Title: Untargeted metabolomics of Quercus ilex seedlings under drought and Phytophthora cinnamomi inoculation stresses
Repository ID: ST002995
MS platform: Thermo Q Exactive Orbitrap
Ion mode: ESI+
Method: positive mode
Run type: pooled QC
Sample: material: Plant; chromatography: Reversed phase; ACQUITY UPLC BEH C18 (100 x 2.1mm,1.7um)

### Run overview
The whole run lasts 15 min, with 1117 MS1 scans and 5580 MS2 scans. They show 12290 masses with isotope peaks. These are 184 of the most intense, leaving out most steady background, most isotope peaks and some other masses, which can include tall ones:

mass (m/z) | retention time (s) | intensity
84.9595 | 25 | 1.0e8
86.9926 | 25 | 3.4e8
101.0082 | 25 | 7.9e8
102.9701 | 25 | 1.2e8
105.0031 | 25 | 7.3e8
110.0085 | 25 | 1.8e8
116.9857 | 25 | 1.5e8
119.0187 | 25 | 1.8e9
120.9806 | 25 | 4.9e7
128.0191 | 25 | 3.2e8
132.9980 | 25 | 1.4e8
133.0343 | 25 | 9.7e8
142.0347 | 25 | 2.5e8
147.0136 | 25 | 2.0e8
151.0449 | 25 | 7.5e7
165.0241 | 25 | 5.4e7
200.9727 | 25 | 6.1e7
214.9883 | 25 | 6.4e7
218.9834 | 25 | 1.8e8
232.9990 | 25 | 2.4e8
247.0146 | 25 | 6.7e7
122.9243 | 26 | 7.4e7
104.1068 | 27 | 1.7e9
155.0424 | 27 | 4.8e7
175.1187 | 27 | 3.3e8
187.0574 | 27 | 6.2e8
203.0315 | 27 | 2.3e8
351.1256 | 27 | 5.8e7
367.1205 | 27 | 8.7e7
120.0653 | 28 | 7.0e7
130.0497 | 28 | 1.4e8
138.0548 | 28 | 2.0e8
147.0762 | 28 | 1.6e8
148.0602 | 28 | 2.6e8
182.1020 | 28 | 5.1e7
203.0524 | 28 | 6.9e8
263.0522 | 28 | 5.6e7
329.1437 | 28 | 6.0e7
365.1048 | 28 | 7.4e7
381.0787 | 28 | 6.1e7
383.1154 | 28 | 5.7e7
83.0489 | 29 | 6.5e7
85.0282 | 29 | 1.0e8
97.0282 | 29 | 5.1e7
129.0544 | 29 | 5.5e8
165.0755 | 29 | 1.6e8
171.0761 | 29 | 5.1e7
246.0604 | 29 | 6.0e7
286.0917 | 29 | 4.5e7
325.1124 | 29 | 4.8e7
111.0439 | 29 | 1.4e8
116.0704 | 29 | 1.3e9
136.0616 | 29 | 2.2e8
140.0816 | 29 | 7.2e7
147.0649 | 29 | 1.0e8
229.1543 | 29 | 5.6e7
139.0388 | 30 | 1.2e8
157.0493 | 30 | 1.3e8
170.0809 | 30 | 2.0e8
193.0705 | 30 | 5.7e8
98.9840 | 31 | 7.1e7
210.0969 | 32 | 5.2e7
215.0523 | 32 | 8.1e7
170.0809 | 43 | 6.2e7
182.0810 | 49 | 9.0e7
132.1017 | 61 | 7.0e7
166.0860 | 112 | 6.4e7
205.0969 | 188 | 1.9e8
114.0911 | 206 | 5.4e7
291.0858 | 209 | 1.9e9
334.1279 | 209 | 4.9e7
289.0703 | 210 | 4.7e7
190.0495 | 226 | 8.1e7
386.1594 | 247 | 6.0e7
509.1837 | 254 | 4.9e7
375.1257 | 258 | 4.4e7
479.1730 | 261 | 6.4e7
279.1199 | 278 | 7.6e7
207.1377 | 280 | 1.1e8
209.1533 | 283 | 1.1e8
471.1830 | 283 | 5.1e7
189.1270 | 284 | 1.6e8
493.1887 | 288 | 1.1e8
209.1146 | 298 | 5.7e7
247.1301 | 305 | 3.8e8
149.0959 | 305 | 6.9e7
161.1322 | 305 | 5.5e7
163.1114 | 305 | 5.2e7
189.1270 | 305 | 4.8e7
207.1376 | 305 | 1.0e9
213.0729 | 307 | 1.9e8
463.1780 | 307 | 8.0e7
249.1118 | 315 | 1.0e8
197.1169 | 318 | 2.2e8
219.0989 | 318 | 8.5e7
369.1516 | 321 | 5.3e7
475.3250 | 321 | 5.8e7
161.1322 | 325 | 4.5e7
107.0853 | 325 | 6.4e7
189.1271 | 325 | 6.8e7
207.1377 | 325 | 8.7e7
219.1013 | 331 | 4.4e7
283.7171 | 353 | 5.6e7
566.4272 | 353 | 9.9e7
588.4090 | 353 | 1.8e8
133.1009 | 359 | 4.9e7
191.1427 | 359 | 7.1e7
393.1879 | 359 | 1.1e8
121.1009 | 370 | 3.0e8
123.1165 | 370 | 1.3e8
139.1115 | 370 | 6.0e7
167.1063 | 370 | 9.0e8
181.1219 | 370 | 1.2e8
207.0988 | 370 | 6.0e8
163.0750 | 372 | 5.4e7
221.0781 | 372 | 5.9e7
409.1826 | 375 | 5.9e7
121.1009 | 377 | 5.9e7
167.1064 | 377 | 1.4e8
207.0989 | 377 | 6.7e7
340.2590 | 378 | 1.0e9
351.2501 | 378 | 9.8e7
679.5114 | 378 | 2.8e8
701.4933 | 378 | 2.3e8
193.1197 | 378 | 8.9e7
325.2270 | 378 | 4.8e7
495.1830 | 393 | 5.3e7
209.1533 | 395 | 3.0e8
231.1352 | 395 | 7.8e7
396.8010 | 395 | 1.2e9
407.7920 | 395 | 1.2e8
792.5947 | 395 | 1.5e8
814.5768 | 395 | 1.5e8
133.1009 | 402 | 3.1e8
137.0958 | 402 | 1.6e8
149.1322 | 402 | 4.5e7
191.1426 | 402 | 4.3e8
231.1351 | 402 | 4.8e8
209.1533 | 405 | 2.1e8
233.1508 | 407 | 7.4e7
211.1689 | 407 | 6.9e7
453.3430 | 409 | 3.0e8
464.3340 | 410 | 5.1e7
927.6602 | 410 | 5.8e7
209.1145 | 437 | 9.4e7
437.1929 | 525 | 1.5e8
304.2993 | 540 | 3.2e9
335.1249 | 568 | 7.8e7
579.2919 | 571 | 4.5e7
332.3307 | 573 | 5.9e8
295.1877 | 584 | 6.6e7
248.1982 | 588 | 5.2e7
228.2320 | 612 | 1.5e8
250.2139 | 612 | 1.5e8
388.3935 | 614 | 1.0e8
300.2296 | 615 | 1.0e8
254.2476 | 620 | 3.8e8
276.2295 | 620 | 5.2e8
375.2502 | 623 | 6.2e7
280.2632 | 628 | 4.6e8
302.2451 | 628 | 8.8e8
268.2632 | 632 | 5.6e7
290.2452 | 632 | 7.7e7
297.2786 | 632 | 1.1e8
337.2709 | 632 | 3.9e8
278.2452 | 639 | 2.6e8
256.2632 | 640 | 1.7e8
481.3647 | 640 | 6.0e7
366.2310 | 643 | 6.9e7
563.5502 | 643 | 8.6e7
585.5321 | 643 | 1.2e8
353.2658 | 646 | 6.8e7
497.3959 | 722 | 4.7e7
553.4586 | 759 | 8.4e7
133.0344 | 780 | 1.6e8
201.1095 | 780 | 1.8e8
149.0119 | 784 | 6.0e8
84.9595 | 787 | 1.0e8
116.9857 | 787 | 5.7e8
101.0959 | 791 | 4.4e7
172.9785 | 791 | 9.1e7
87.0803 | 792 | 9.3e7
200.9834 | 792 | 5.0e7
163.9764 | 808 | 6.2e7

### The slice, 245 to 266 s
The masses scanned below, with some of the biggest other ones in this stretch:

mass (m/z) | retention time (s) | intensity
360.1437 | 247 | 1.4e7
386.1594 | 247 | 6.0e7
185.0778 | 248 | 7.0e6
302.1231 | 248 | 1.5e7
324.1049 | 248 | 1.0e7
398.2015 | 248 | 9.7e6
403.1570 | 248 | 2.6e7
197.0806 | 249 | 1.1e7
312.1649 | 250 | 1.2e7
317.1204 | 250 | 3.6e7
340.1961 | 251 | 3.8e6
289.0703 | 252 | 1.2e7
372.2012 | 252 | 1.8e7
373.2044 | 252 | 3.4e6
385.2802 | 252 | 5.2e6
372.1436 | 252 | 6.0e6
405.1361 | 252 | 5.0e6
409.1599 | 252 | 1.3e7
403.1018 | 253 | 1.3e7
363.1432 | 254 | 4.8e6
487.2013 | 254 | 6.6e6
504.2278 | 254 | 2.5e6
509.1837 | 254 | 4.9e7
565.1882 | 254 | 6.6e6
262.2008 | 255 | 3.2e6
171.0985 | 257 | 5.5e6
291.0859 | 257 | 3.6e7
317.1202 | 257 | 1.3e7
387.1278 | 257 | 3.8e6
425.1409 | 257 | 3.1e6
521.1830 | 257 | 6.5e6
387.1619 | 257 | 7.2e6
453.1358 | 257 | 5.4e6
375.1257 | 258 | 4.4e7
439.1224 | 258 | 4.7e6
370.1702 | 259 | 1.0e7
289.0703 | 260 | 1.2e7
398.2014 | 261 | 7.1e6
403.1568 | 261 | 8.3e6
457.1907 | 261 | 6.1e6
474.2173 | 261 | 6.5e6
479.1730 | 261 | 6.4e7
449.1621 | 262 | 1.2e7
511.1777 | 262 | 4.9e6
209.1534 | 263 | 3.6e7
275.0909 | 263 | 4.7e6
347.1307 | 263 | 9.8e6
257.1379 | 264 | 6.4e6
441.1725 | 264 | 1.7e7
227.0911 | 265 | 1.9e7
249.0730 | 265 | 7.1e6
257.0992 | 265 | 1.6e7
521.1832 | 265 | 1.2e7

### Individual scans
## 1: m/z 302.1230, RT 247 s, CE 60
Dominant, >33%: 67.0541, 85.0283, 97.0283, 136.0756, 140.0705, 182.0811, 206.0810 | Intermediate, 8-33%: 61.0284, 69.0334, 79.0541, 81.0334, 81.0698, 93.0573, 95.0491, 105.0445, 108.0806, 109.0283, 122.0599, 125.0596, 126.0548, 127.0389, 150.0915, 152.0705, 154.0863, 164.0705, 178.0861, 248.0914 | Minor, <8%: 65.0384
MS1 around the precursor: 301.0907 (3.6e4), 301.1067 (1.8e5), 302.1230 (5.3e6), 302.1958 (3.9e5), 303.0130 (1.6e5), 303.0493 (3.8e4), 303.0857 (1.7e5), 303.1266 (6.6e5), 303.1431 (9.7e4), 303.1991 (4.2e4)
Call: The ion is C13H20NO7+.
Annotated peaks: 61.0284 C2H5O2+; 65.0384 C5H5+; 67.0541 C5H7+; 69.0334 C4H5O+; 79.0541 C6H7+; 81.0334 C5H5O+; 81.0698 C6H9+; 85.0283 C4H5O2+; 95.0491 C6H7O+; 97.0283 C5H5O2+; 108.0806 C7H10N+; 109.0283 C6H5O2+; 122.0599 C7H8NO+; 125.0596 C7H9O2+; 126.0548 C6H8NO2+; 127.0389 C6H7O3+; 136.0756 C8H10NO+; 140.0705 C7H10NO2+; 150.0915 C9H12NO+; 152.0705 C8H10NO2+; 154.0863 C8H12NO2+; 164.0705 C9H10NO2+; 178.0861 C10H12NO2+; 182.0811 C9H12NO3+; 206.0810 C11H12NO3+; 248.0914 C13H14NO4+ (3 H2O lost)

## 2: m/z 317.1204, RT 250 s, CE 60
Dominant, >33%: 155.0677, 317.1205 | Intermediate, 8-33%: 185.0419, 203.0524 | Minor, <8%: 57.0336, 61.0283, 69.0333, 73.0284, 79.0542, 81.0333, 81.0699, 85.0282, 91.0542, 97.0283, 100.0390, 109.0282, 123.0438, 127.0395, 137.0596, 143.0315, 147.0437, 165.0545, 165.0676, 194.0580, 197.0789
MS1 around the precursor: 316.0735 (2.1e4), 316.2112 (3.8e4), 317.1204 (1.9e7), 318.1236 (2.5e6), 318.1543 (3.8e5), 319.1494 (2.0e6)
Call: Ion C12H22NaO8+, likely [M+Na]+ of C12H22O8; structure open.
Annotated peaks: 69.0333 C4H5O+; 81.0333 C5H5O+; 85.0282 C4H5O2+; 123.0438 C7H7O2+; 155.0677 C6H12NaO3+; 185.0419 C6H10NaO5+; 203.0524 C6H12NaO6+; 317.1205 C12H22NaO8+ (precursor)

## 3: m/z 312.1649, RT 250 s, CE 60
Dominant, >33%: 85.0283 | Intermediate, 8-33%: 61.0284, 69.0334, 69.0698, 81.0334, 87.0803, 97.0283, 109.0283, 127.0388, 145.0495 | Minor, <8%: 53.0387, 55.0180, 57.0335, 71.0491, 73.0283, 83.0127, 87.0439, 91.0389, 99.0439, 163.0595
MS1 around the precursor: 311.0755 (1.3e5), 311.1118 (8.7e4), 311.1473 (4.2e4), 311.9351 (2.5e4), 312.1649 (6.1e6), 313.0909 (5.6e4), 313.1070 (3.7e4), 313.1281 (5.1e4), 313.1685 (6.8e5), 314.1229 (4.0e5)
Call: Comes out with scan 2, and the two masses fit one molecule, C12H22O8, as [M+Na]+ there and [M+NH4]+ here. So this ion is probably C12H26NO8+.
Annotated peaks: 57.0335 C3H5O+; 61.0284 C2H5O2+; 69.0334 C4H5O+; 69.0698 C5H9+; 73.0283 C3H5O2+; 81.0334 C5H5O+; 85.0283 C4H5O2+; 87.0803 C5H11O+; 91.0389 C3H7O3+; 97.0283 C5H5O2+; 99.0439 C5H7O2+; 109.0283 C6H5O2+; 127.0388 C6H7O3+; 145.0495 C6H9O4+

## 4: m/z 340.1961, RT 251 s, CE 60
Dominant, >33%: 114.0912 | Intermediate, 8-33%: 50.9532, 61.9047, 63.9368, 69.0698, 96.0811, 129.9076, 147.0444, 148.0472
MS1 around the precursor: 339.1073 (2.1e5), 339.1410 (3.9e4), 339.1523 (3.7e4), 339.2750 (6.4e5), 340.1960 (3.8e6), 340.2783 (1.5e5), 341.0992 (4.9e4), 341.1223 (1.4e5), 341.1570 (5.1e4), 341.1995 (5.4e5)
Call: Low-mass fragments fit 114.0912 C6H12NO+, 96.0811 C6H10N+, 69.0698 C5H9+.

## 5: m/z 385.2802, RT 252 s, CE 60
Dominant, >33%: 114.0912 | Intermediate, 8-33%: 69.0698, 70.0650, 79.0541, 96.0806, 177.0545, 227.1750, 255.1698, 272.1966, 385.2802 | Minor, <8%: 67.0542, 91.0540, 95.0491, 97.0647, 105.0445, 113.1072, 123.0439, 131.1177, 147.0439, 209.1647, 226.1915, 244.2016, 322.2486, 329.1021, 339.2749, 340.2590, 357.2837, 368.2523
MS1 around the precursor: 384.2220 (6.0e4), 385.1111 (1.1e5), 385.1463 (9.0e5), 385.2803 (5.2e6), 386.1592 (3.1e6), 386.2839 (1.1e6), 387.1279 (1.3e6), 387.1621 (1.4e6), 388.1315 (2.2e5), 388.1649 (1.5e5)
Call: Ion C19H37N4O4+, likely [M+H]+ of C19H36N4O4; structure open.
Annotated peaks: 69.0698 C5H9+; 70.0650 C4H8N+; 79.0541 C6H7+; 96.0806 C6H10N+; 97.0647 C6H9O+; 113.1072 C6H13N2+; 114.0912 C6H12NO+; 123.0439 C7H7O2+; 177.0545 C10H9O3+; 209.1647 C12H21N2O+; 227.1750 C12H23N2O2+; 244.2016 C12H26N3O2+; 255.1698 C13H23N2O3+; 272.1966 C13H26N3O3+; 322.2486 C18H32N3O2+ (CH5NO2 lost); 340.2590 C18H34N3O3+ (CH3NO lost); 385.2802 C19H37N4O4+ (precursor)

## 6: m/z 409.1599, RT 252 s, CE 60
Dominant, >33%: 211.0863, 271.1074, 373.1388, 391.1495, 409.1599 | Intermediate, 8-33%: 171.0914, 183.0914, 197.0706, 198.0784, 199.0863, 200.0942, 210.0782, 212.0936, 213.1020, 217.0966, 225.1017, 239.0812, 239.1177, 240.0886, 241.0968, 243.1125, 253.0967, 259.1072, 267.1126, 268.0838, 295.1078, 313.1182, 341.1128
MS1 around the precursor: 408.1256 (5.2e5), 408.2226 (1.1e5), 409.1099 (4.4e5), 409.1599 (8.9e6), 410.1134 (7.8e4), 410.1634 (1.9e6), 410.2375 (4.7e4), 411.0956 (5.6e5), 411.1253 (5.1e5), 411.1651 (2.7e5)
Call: Ion C19H25N2O8+, likely [M+H]+ of C19H24N2O8; structure open.
Annotated peaks: 171.0914 C11H11N2+; 183.0914 C12H11N2+; 197.0706 C12H9N2O+; 198.0784 C12H10N2O+•; 199.0863 C12H11N2O+; 200.0942 C12H12N2O+•; 210.0782 C13H10N2O+•; 211.0863 C13H11N2O+; 212.0936 C13H12N2O+•; 213.1020 C13H13N2O+; 217.0966 C12H13N2O2+; 225.1017 C14H13N2O+; 239.1177 C15H15N2O+; 240.0886 C14H12N2O2+•; 241.0968 C14H13N2O2+; 243.1125 C14H15N2O2+; 259.1072 C14H15N2O3+; 267.1126 C16H15N2O2+; 271.1074 C15H15N2O3+; 295.1078 C17H15N2O3+; 313.1182 C17H17N2O4+; 341.1128 C18H17N2O5+; 373.1388 C19H21N2O6+ (2 H2O lost); 391.1495 C19H23N2O7+ (H2O lost); 409.1599 C19H25N2O8+ (precursor)

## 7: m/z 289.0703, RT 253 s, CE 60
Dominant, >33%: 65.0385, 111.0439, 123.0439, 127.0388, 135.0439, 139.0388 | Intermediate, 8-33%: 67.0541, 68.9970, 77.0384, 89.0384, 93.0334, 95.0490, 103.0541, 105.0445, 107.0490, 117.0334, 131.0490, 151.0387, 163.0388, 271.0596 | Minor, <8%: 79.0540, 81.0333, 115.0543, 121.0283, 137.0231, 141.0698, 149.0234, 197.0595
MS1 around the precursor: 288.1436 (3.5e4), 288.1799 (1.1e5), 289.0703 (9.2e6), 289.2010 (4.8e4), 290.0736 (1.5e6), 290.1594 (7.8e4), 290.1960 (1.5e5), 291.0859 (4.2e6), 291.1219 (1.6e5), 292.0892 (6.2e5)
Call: Ion C15H13O6+, likely [M+H]+ of C15H12O6; structure open.
Possible structures for C15H12O6 [M+H]+ (probability): 2-(3,4-dihydroxyphenyl)-2H-chromene-3,5,7-triol, OC1=Cc2c(O)cc(O)cc2OC1c1ccc(O)c(O)c1, p=0.11; O=C1Oc2cc(O)cc(O)c2CC1c1ccc(O)cc1O, p=0.03; 2-(2,6-dihydroxyphenyl)-5,7-dihydroxy-4H-chromen-3-one, O=C1Cc2c(O)cc(O)cc2OC1c1c(O)cccc1O, p=0.03; something else, p=0.83
Annotated peaks: 65.0385 C5H5+; 67.0541 C5H7+; 68.9970 C3HO2+; 77.0384 C6H5+; 79.0540 C6H7+; 81.0333 C5H5O+; 89.0384 C7H5+; 93.0334 C6H5O+; 95.0490 C6H7O+; 103.0541 C8H7+; 107.0490 C7H7O+; 111.0439 C6H7O2+; 115.0543 C9H7+; 117.0334 C8H5O+; 121.0283 C7H5O2+; 123.0439 C7H7O2+; 127.0388 C6H7O3+; 131.0490 C9H7O+; 135.0439 C8H7O2+; 137.0231 C7H5O3+; 139.0388 C7H7O3+; 141.0698 C11H9+; 149.0234 C8H5O3+; 151.0387 C8H7O3+; 163.0388 C9H7O3+; 197.0595 C13H9O2+ (C2H4O4 lost); 271.0596 C15H11O5+ (H2O lost)

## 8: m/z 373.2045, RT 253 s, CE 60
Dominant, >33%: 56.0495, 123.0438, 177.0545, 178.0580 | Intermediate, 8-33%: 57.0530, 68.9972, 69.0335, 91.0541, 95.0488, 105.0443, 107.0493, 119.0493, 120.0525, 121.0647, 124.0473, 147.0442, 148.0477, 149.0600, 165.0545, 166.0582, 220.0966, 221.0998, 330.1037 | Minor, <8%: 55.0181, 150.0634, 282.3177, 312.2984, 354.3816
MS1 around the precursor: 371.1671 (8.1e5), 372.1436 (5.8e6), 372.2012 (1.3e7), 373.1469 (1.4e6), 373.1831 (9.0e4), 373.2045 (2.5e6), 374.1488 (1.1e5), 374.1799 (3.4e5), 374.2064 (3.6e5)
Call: Low-mass fragments fit 123.0438 C7H7O2+, 121.0647 C8H9O+, 107.0493 C7H7O+, 105.0443 C6H5N2+, 95.0488 C6H7O+, 91.0541 C7H7+, 69.0335 C4H5O+, 56.0495 C3H6N+, 55.0181 C3H3O+.

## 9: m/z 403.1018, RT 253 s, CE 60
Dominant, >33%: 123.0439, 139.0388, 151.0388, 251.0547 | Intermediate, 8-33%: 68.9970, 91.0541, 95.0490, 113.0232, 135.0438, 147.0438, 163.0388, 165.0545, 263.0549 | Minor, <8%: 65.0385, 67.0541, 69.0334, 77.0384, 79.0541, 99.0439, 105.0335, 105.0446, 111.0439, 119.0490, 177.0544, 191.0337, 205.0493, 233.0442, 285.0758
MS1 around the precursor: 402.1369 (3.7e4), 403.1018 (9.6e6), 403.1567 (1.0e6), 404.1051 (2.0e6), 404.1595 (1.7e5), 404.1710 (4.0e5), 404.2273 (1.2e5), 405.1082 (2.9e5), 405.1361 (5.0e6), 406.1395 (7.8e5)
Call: Ion C20H19O9+, likely [M+H]+ of C20H18O9; structure open.
Possible structures for C20H18O9 [M+H]+ (probability): O=C1COC(Cc2c(O)cc(O)c3c2OC(c2ccc(O)c(O)c2)C(O)C3)=C1O, p=0.14; O=C1COC(Cc2c(O)cc3c(c2O)CC(O)C(c2ccc(O)c(O)c2)O3)=C1O, p=0.10; something else, p=0.76
Annotated peaks: 65.0385 C5H5+; 67.0541 C5H7+; 68.9970 C3HO2+; 69.0334 C4H5O+; 77.0384 C6H5+; 79.0541 C6H7+; 91.0541 C7H7+; 95.0490 C6H7O+; 99.0439 C5H7O2+; 105.0335 C7H5O+; 111.0439 C6H7O2+; 113.0232 C5H5O3+; 119.0490 C8H7O+; 123.0439 C7H7O2+; 135.0438 C8H7O2+; 139.0388 C7H7O3+; 147.0438 C9H7O2+; 151.0388 C8H7O3+; 163.0388 C9H7O3+; 165.0545 C9H9O3+; 177.0544 C10H9O3+; 191.0337 C10H7O4+; 205.0493 C11H9O4+; 233.0442 C12H9O5+; 251.0547 C12H11O6+; 263.0549 C13H11O6+; 285.0758 C16H13O5+

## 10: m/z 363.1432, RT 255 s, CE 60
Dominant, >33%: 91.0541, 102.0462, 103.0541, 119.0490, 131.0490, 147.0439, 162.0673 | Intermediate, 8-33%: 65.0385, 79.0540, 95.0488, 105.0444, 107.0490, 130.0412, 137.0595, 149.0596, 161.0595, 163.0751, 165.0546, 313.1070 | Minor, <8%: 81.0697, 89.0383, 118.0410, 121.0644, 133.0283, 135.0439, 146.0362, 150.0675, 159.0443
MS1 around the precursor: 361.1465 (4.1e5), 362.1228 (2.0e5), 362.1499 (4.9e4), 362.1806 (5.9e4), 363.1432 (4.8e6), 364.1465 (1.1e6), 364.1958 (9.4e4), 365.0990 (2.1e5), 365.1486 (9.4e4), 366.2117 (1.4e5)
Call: The ion is C19H23O7+.
Annotated peaks: 65.0385 C5H5+; 79.0540 C6H7+; 81.0697 C6H9+; 89.0383 C7H5+; 91.0541 C7H7+; 95.0488 C6H7O+; 102.0462 C8H6+•; 103.0541 C8H7+; 107.0490 C7H7O+; 119.0490 C8H7O+; 121.0644 C8H9O+; 130.0412 C9H6O+•; 131.0490 C9H7O+; 133.0283 C8H5O2+; 135.0439 C8H7O2+; 137.0595 C8H9O2+; 147.0439 C9H7O2+; 149.0596 C9H9O2+; 159.0443 C10H7O2+; 161.0595 C10H9O2+; 162.0673 C10H10O2+•; 163.0751 C10H11O2+; 165.0546 C9H9O3+; 313.1070 C18H17O5+

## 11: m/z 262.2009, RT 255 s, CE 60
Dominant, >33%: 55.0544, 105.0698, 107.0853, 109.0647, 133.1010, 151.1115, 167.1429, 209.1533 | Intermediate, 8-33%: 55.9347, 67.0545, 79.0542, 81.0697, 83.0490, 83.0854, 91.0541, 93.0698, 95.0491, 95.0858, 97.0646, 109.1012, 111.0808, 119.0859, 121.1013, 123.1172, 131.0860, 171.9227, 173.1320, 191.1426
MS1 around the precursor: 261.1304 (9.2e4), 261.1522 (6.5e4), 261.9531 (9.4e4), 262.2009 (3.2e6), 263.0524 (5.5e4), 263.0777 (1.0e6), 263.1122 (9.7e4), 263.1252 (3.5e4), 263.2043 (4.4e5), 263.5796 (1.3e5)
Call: The ion is C13H28NO4+.
Annotated peaks: 55.0544 C4H7+; 67.0545 C5H7+; 79.0542 C6H7+; 81.0697 C6H9+; 83.0490 C5H7O+; 83.0854 C6H11+; 91.0541 C7H7+; 93.0698 C7H9+; 95.0491 C6H7O+; 95.0858 C7H11+; 97.0646 C6H9O+; 105.0698 C8H9+; 107.0853 C8H11+; 109.0647 C7H9O+; 109.1012 C8H13+; 111.0808 C7H11O+; 119.0859 C9H11+; 121.1013 C9H13+; 123.1172 C9H15+; 131.0860 C10H11+; 133.1010 C10H13+; 151.1115 C10H15O+; 167.1429 C11H19O+; 173.1320 C13H17+; 191.1426 C13H19O+; 209.1533 C13H21O2+ (2 H2O + NH3 lost)

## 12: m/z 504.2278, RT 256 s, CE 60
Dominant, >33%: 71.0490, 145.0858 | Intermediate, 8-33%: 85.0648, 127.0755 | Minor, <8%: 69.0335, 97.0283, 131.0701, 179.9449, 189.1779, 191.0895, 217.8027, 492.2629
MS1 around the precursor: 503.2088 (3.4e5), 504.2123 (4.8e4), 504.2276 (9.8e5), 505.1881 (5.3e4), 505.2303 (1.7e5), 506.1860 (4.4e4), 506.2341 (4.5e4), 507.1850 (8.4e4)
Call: Ion C19H38NO14+, likely [M+NH4]+ of C19H34O14; structure open.
Annotated peaks: 69.0335 C4H5O+; 71.0490 C4H7O+; 85.0648 C5H9O+; 97.0283 C5H5O2+; 127.0755 C7H11O2+; 131.0701 C6H11O3+; 145.0858 C7H13O3+

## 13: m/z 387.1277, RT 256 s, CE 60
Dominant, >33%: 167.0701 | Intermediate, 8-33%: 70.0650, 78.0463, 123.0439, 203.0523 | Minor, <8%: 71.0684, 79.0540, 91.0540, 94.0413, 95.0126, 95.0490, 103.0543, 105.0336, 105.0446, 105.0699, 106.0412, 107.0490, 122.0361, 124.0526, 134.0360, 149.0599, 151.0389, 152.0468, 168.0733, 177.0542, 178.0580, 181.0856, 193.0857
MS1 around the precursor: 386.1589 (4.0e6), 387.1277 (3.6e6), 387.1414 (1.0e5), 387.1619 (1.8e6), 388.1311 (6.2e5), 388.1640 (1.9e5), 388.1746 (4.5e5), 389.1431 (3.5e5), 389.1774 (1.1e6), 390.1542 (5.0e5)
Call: The ion is C17H23O10+.
Annotated peaks: 78.0463 C6H6+•; 95.0490 C6H7O+; 123.0439 C7H7O2+; 151.0389 C8H7O3+; 167.0701 C9H11O3+

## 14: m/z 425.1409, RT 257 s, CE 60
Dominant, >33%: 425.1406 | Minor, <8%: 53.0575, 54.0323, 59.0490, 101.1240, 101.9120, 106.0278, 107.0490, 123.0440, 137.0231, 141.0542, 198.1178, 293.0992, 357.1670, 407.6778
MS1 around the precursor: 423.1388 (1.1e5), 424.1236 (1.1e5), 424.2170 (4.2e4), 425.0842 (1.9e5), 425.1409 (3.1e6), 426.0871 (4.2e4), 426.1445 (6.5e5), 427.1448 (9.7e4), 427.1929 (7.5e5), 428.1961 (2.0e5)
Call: Neutral losses: C5H8O4 to 293.0992. Low-mass fragments fit 141.0542 C7H9O3+, 123.0440 C7H7O2+, 107.0490 C7H7O+, 59.0490 C3H7O+.

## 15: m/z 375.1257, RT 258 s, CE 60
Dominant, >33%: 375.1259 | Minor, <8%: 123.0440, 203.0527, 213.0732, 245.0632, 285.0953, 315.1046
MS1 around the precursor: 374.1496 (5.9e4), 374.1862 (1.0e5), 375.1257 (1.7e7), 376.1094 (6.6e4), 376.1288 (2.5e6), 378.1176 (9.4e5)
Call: Ion C14H24NaO10+, likely [M+Na]+ of C14H24O10; structure open.
Annotated peaks: 123.0440 C7H7O2+; 203.0527 C6H12NaO6+; 213.0732 C8H14NaO5+; 245.0632 C8H14NaO7+; 315.1046 C12H20NaO8+ (C2H4O2 lost); 375.1259 C14H24NaO10+ (precursor)

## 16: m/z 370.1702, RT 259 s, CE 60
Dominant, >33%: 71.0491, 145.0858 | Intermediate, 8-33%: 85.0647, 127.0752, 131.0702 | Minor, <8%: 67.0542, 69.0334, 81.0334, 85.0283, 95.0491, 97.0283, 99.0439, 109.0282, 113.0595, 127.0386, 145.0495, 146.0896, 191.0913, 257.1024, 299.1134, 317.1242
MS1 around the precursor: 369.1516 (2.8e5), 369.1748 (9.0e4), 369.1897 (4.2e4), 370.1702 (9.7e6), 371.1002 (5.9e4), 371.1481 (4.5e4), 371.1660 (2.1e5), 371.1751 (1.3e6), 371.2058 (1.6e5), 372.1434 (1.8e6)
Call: Appears at about the same time as scan 15, and the two masses fit one molecule, C14H24O10, as [M+Na]+ there and [M+NH4]+ here. The ion is then C14H28NO10+.
Annotated peaks: 69.0334 C4H5O+; 71.0491 C4H7O+; 81.0334 C5H5O+; 85.0283 C4H5O2+; 85.0647 C5H9O+; 97.0283 C5H5O2+; 113.0595 C6H9O2+; 127.0752 C7H11O2+; 131.0702 C6H11O3+; 145.0858 C7H13O3+

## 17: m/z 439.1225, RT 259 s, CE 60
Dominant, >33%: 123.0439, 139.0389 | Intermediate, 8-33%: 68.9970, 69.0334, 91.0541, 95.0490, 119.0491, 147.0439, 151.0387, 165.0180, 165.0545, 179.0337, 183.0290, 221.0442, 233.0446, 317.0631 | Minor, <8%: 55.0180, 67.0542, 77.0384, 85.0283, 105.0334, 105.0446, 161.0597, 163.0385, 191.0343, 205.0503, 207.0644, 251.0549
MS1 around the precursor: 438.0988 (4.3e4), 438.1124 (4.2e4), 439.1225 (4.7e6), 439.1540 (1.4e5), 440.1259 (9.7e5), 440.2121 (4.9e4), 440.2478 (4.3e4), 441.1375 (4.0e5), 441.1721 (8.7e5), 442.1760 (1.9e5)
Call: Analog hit: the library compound | OCC1OC(Oc2cc(O)c3c(c2)OC(c2ccc(O)c(O)c2)C(O)C3)C(O)C1O | [M+H]+ | delta +15.9949 | +O. 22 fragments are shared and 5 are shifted. That gives C20H22O11 ([M+H]+). Treat the relationship as a lead only.
Annotated peaks: 55.0180 C3H3O+; 67.0542 C5H7+; 68.9970 C3HO2+; 69.0334 C4H5O+; 77.0384 C6H5+; 85.0283 C4H5O2+; 91.0541 C7H7+; 95.0490 C6H7O+; 105.0334 C7H5O+; 119.0491 C8H7O+; 123.0439 C7H7O2+; 139.0389 C7H7O3+; 147.0439 C9H7O2+; 151.0387 C8H7O3+; 161.0597 C10H9O2+; 163.0385 C9H7O3+; 165.0545 C9H9O3+; 179.0337 C9H7O4+; 191.0343 C10H7O4+; 205.0503 C11H9O4+; 207.0644 C11H11O4+

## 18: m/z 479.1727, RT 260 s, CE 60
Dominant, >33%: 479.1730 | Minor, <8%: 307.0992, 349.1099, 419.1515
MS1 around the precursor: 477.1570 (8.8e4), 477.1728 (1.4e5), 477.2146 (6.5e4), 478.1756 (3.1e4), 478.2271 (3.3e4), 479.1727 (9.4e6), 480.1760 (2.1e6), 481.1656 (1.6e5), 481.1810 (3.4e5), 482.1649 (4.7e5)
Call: Ion C18H32NaO13+, likely [M+Na]+ of C18H32O13; structure open. Class: Organooxygen compounds.
Annotated peaks: 307.0992 C10H20NaO9+; 349.1099 C12H22NaO10+; 419.1515 C16H28NaO11+ (C2H4O2 lost); 479.1730 C18H32NaO13+ (precursor)

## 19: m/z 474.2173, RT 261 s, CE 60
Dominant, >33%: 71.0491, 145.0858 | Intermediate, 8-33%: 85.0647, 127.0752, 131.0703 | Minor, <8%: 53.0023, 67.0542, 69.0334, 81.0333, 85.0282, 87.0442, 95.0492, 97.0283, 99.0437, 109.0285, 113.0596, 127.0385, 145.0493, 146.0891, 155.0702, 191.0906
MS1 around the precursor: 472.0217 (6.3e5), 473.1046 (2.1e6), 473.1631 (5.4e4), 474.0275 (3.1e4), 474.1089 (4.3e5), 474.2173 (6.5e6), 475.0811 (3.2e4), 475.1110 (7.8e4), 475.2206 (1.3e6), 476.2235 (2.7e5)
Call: Appears at about the same time as scan 18, and together they fit one molecule, C18H32O13, as [M+Na]+ there and [M+NH4]+ here. The ion is then C18H36NO13+.
Annotated peaks: 69.0334 C4H5O+; 71.0491 C4H7O+; 81.0333 C5H5O+; 85.0282 C4H5O2+; 85.0647 C5H9O+; 97.0283 C5H5O2+; 113.0596 C6H9O2+; 127.0752 C7H11O2+; 131.0703 C6H11O3+; 145.0858 C7H13O3+

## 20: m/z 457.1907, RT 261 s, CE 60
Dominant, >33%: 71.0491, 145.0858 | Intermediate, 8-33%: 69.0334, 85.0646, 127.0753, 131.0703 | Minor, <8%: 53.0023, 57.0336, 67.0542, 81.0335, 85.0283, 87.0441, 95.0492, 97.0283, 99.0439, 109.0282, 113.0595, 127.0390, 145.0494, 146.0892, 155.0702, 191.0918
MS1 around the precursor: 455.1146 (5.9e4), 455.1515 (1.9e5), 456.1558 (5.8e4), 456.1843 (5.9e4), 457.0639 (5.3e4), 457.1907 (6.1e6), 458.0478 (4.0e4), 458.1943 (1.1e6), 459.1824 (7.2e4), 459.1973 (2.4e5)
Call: Elutes with scan 18, and the two masses fit one molecule, C18H32O13, as [M+Na]+ there and [M+H]+ here. That would make the ion C18H33O13+.
Annotated peaks: 67.0542 C5H7+; 69.0334 C4H5O+; 71.0491 C4H7O+; 81.0335 C5H5O+; 85.0283 C4H5O2+; 85.0646 C5H9O+; 97.0283 C5H5O2+; 113.0595 C6H9O2+; 127.0753 C7H11O2+; 131.0703 C6H11O3+; 145.0858 C7H13O3+

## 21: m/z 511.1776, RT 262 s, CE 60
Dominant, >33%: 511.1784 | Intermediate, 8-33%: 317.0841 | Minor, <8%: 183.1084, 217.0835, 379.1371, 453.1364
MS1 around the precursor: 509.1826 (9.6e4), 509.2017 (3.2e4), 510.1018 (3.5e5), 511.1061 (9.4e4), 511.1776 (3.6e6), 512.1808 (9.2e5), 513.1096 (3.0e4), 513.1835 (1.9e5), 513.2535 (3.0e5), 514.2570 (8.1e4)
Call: Ion C22H32NaO12+, likely [M+Na]+ of C22H32O12; structure open. Class: Organooxygen compounds.
Annotated peaks: 217.0835 C11H14NaO3+; 317.0841 C11H18NaO9+; 379.1371 C17H24NaO8+; 453.1364 C19H26NaO11+ (C3H6O lost); 511.1784 C22H32NaO12+ (precursor)

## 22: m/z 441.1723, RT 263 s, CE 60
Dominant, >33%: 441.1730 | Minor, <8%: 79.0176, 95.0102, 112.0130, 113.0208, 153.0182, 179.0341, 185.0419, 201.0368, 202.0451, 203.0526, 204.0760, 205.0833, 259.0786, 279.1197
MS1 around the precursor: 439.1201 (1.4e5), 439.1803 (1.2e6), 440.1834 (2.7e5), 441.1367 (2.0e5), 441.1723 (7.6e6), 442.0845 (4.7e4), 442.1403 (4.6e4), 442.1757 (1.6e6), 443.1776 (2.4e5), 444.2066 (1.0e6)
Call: [M+Na]+ of C19H30O10; a weak lead is COc1cc(CCCO)ccc1OC(CO)COC1OC(CO)C(O)C(O)C1O or something close to it.
Possible structures for C19H30O10 [M+Na]+ (probability): COc1cc(CCCO)ccc1OC(CO)COC1OC(CO)C(O)C(O)C1O, p=0.17; CCC(O)c1ccc(OC(CO)COC2OC(CO)C(O)C(O)C2O)c(OC)c1, p=0.04; something else, p=0.79
Annotated peaks: 79.0176 C5H3O+; 95.0102 C3H4NaO2+; 113.0208 C3H6NaO3+; 153.0182 C7H5O4+; 179.0341 C9H7O4+; 185.0419 C6H10NaO5+; 201.0368 C6H10NaO6+; 203.0526 C6H12NaO6+; 204.0760 C10H13NaO3+•; 205.0833 C10H14NaO3+; 259.0786 C9H16NaO7+; 279.1197 C13H20NaO5+; 441.1730 C19H30NaO10+ (precursor)

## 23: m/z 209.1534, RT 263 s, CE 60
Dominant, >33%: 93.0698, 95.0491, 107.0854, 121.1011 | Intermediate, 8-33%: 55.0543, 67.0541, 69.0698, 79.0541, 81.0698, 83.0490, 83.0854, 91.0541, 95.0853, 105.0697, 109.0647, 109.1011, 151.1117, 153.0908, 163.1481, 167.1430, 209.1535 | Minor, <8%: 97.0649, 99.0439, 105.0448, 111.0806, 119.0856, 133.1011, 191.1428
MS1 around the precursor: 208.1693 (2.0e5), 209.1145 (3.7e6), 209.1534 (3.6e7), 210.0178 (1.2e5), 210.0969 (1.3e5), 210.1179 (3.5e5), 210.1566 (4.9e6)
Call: The ion is C13H21O2+.
Annotated peaks: 55.0543 C4H7+; 67.0541 C5H7+; 69.0698 C5H9+; 79.0541 C6H7+; 81.0698 C6H9+; 83.0490 C5H7O+; 83.0854 C6H11+; 91.0541 C7H7+; 93.0698 C7H9+; 95.0491 C6H7O+; 95.0853 C7H11+; 97.0649 C6H9O+; 99.0439 C5H7O2+; 105.0697 C8H9+; 107.0854 C8H11+; 109.0647 C7H9O+; 109.1011 C8H13+; 111.0806 C7H11O+ (C6H10O lost); 119.0856 C9H11+ (C4H10O2 lost); 121.1011 C9H13+ (C4H8O2 lost); 133.1011 C10H13+ (C3H8O2 lost); 151.1117 C10H15O+ (C3H6O lost); 153.0908 C9H13O2+ (C4H8 lost); 163.1481 C12H19+ (CH2O2 lost); 167.1430 C11H19O+ (C2H2O lost); 191.1428 C13H19O+ (H2O lost); 209.1535 C13H21O2+ (precursor)

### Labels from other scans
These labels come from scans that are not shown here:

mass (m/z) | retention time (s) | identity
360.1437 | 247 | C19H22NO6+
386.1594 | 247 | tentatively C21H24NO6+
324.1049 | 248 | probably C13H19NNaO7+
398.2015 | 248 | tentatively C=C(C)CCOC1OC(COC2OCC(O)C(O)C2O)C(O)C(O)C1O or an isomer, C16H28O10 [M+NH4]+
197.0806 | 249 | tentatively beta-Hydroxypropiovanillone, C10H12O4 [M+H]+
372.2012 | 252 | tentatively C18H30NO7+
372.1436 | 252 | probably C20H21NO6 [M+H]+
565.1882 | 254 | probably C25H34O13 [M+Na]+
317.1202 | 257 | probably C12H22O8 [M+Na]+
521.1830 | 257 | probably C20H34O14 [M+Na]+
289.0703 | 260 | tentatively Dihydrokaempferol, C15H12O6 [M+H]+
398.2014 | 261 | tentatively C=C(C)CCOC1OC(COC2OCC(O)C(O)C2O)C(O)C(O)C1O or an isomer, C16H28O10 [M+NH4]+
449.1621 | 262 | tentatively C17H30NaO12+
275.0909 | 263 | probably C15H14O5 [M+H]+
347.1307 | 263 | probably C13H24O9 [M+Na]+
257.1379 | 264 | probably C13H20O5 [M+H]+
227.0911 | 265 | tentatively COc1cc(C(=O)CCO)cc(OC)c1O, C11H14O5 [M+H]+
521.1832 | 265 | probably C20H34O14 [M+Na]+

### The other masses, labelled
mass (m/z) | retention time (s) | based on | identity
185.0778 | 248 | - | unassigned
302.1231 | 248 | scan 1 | C13H20NO7+
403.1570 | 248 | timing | probably [M+Na]+ of the molecule that gives 398.2015 (tentatively C=C(C)CCOC1OC(COC2OCC(O)C(O)C2O)C(O)C(O)C1O or an isomer)
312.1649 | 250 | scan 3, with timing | probably [M+NH4]+ of the molecule that gives 317.1204 (C12H22O8)
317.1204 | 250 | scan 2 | probably C12H22O8 [M+Na]+
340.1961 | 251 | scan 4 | unassigned
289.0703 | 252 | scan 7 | probably C15H12O6 [M+H]+
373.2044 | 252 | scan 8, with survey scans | probably an isotope peak of 372.2012
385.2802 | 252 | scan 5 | probably C19H36N4O4 [M+H]+
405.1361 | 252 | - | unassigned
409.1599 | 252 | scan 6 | probably C19H24N2O8 [M+H]+
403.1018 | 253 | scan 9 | probably C20H18O9 [M+H]+
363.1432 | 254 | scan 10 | C19H23O7+
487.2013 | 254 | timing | probably [M+H]+ of the molecule that gives 504.2278 (C19H34O14)
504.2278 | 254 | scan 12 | probably C19H34O14 [M+NH4]+
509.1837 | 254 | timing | probably [M+Na]+ of the molecule that gives 504.2278 (C19H34O14)
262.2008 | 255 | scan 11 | C13H28NO4+
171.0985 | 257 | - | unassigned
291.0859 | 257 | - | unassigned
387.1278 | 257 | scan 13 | C17H23O10+
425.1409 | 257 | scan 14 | unassigned
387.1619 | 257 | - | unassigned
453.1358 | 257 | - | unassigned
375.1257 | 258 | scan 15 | probably C14H24O10 [M+Na]+
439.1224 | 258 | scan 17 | probably C20H22O11 [M+H]+
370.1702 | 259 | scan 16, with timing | probably [M+NH4]+ of the molecule that gives 375.1257 (C14H24O10)
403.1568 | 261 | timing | probably [M+Na]+ of the molecule that gives 398.2014 (tentatively C=C(C)CCOC1OC(COC2OCC(O)C(O)C2O)C(O)C(O)C1O or an isomer)
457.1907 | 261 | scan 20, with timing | probably [M+H]+ of the molecule that gives 479.1730 (C18H32O13)
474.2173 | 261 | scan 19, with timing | probably [M+NH4]+ of the molecule that gives 479.1730 (C18H32O13)
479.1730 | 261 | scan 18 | probably C18H32O13 [M+Na]+
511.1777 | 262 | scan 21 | probably C22H32O12 [M+Na]+
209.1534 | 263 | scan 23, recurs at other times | C13H21O2+ (perhaps background, or a peak's tail)
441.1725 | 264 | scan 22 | tentatively COc1cc(CCCO)ccc1OC(CO)COC1OC(CO)C(O)C(O)C1O or an isomer, C19H30O10 [M+Na]+
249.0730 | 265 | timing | probably [M+Na]+ of the molecule that gives 227.0911 (tentatively COc1cc(C(=O)CCO)cc(OC)c1O)
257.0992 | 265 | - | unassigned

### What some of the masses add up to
- At 248 s, 2 masses probably come from one molecule, tentatively C=C(C)CCOC1OC(COC2OCC(O)C(O)C2O)C(O)C(O)C1O or an isomer (C16H28O10): 398.2015 [M+NH4]+ and 403.1570 [M+Na]+.
- At 250 s, 2 masses probably come from one molecule, C12H22O8: 317.1204 [M+Na]+ and 312.1649 [M+NH4]+.
- At 254 s, 3 masses probably come from one molecule, C19H34O14: 504.2278 [M+NH4]+, 487.2013 [M+H]+ and 509.1837 [M+Na]+.
- At 258 s, 2 masses probably come from one molecule, C14H24O10: 375.1257 [M+Na]+ and 370.1702 [M+NH4]+.
- At 261 s, 2 masses probably come from one molecule, tentatively C=C(C)CCOC1OC(COC2OCC(O)C(O)C2O)C(O)C(O)C1O or an isomer (C16H28O10): 398.2014 [M+NH4]+ and 403.1568 [M+Na]+.
- At 261 s, 3 masses probably come from one molecule, C18H32O13: 479.1730 [M+Na]+, 457.1907 [M+H]+ and 474.2173 [M+NH4]+.
- At 265 s, 2 masses probably come from one molecule, tentatively COc1cc(C(=O)CCO)cc(OC)c1O (C11H14O5): 227.0911 [M+H]+ and 249.0730 [M+Na]+.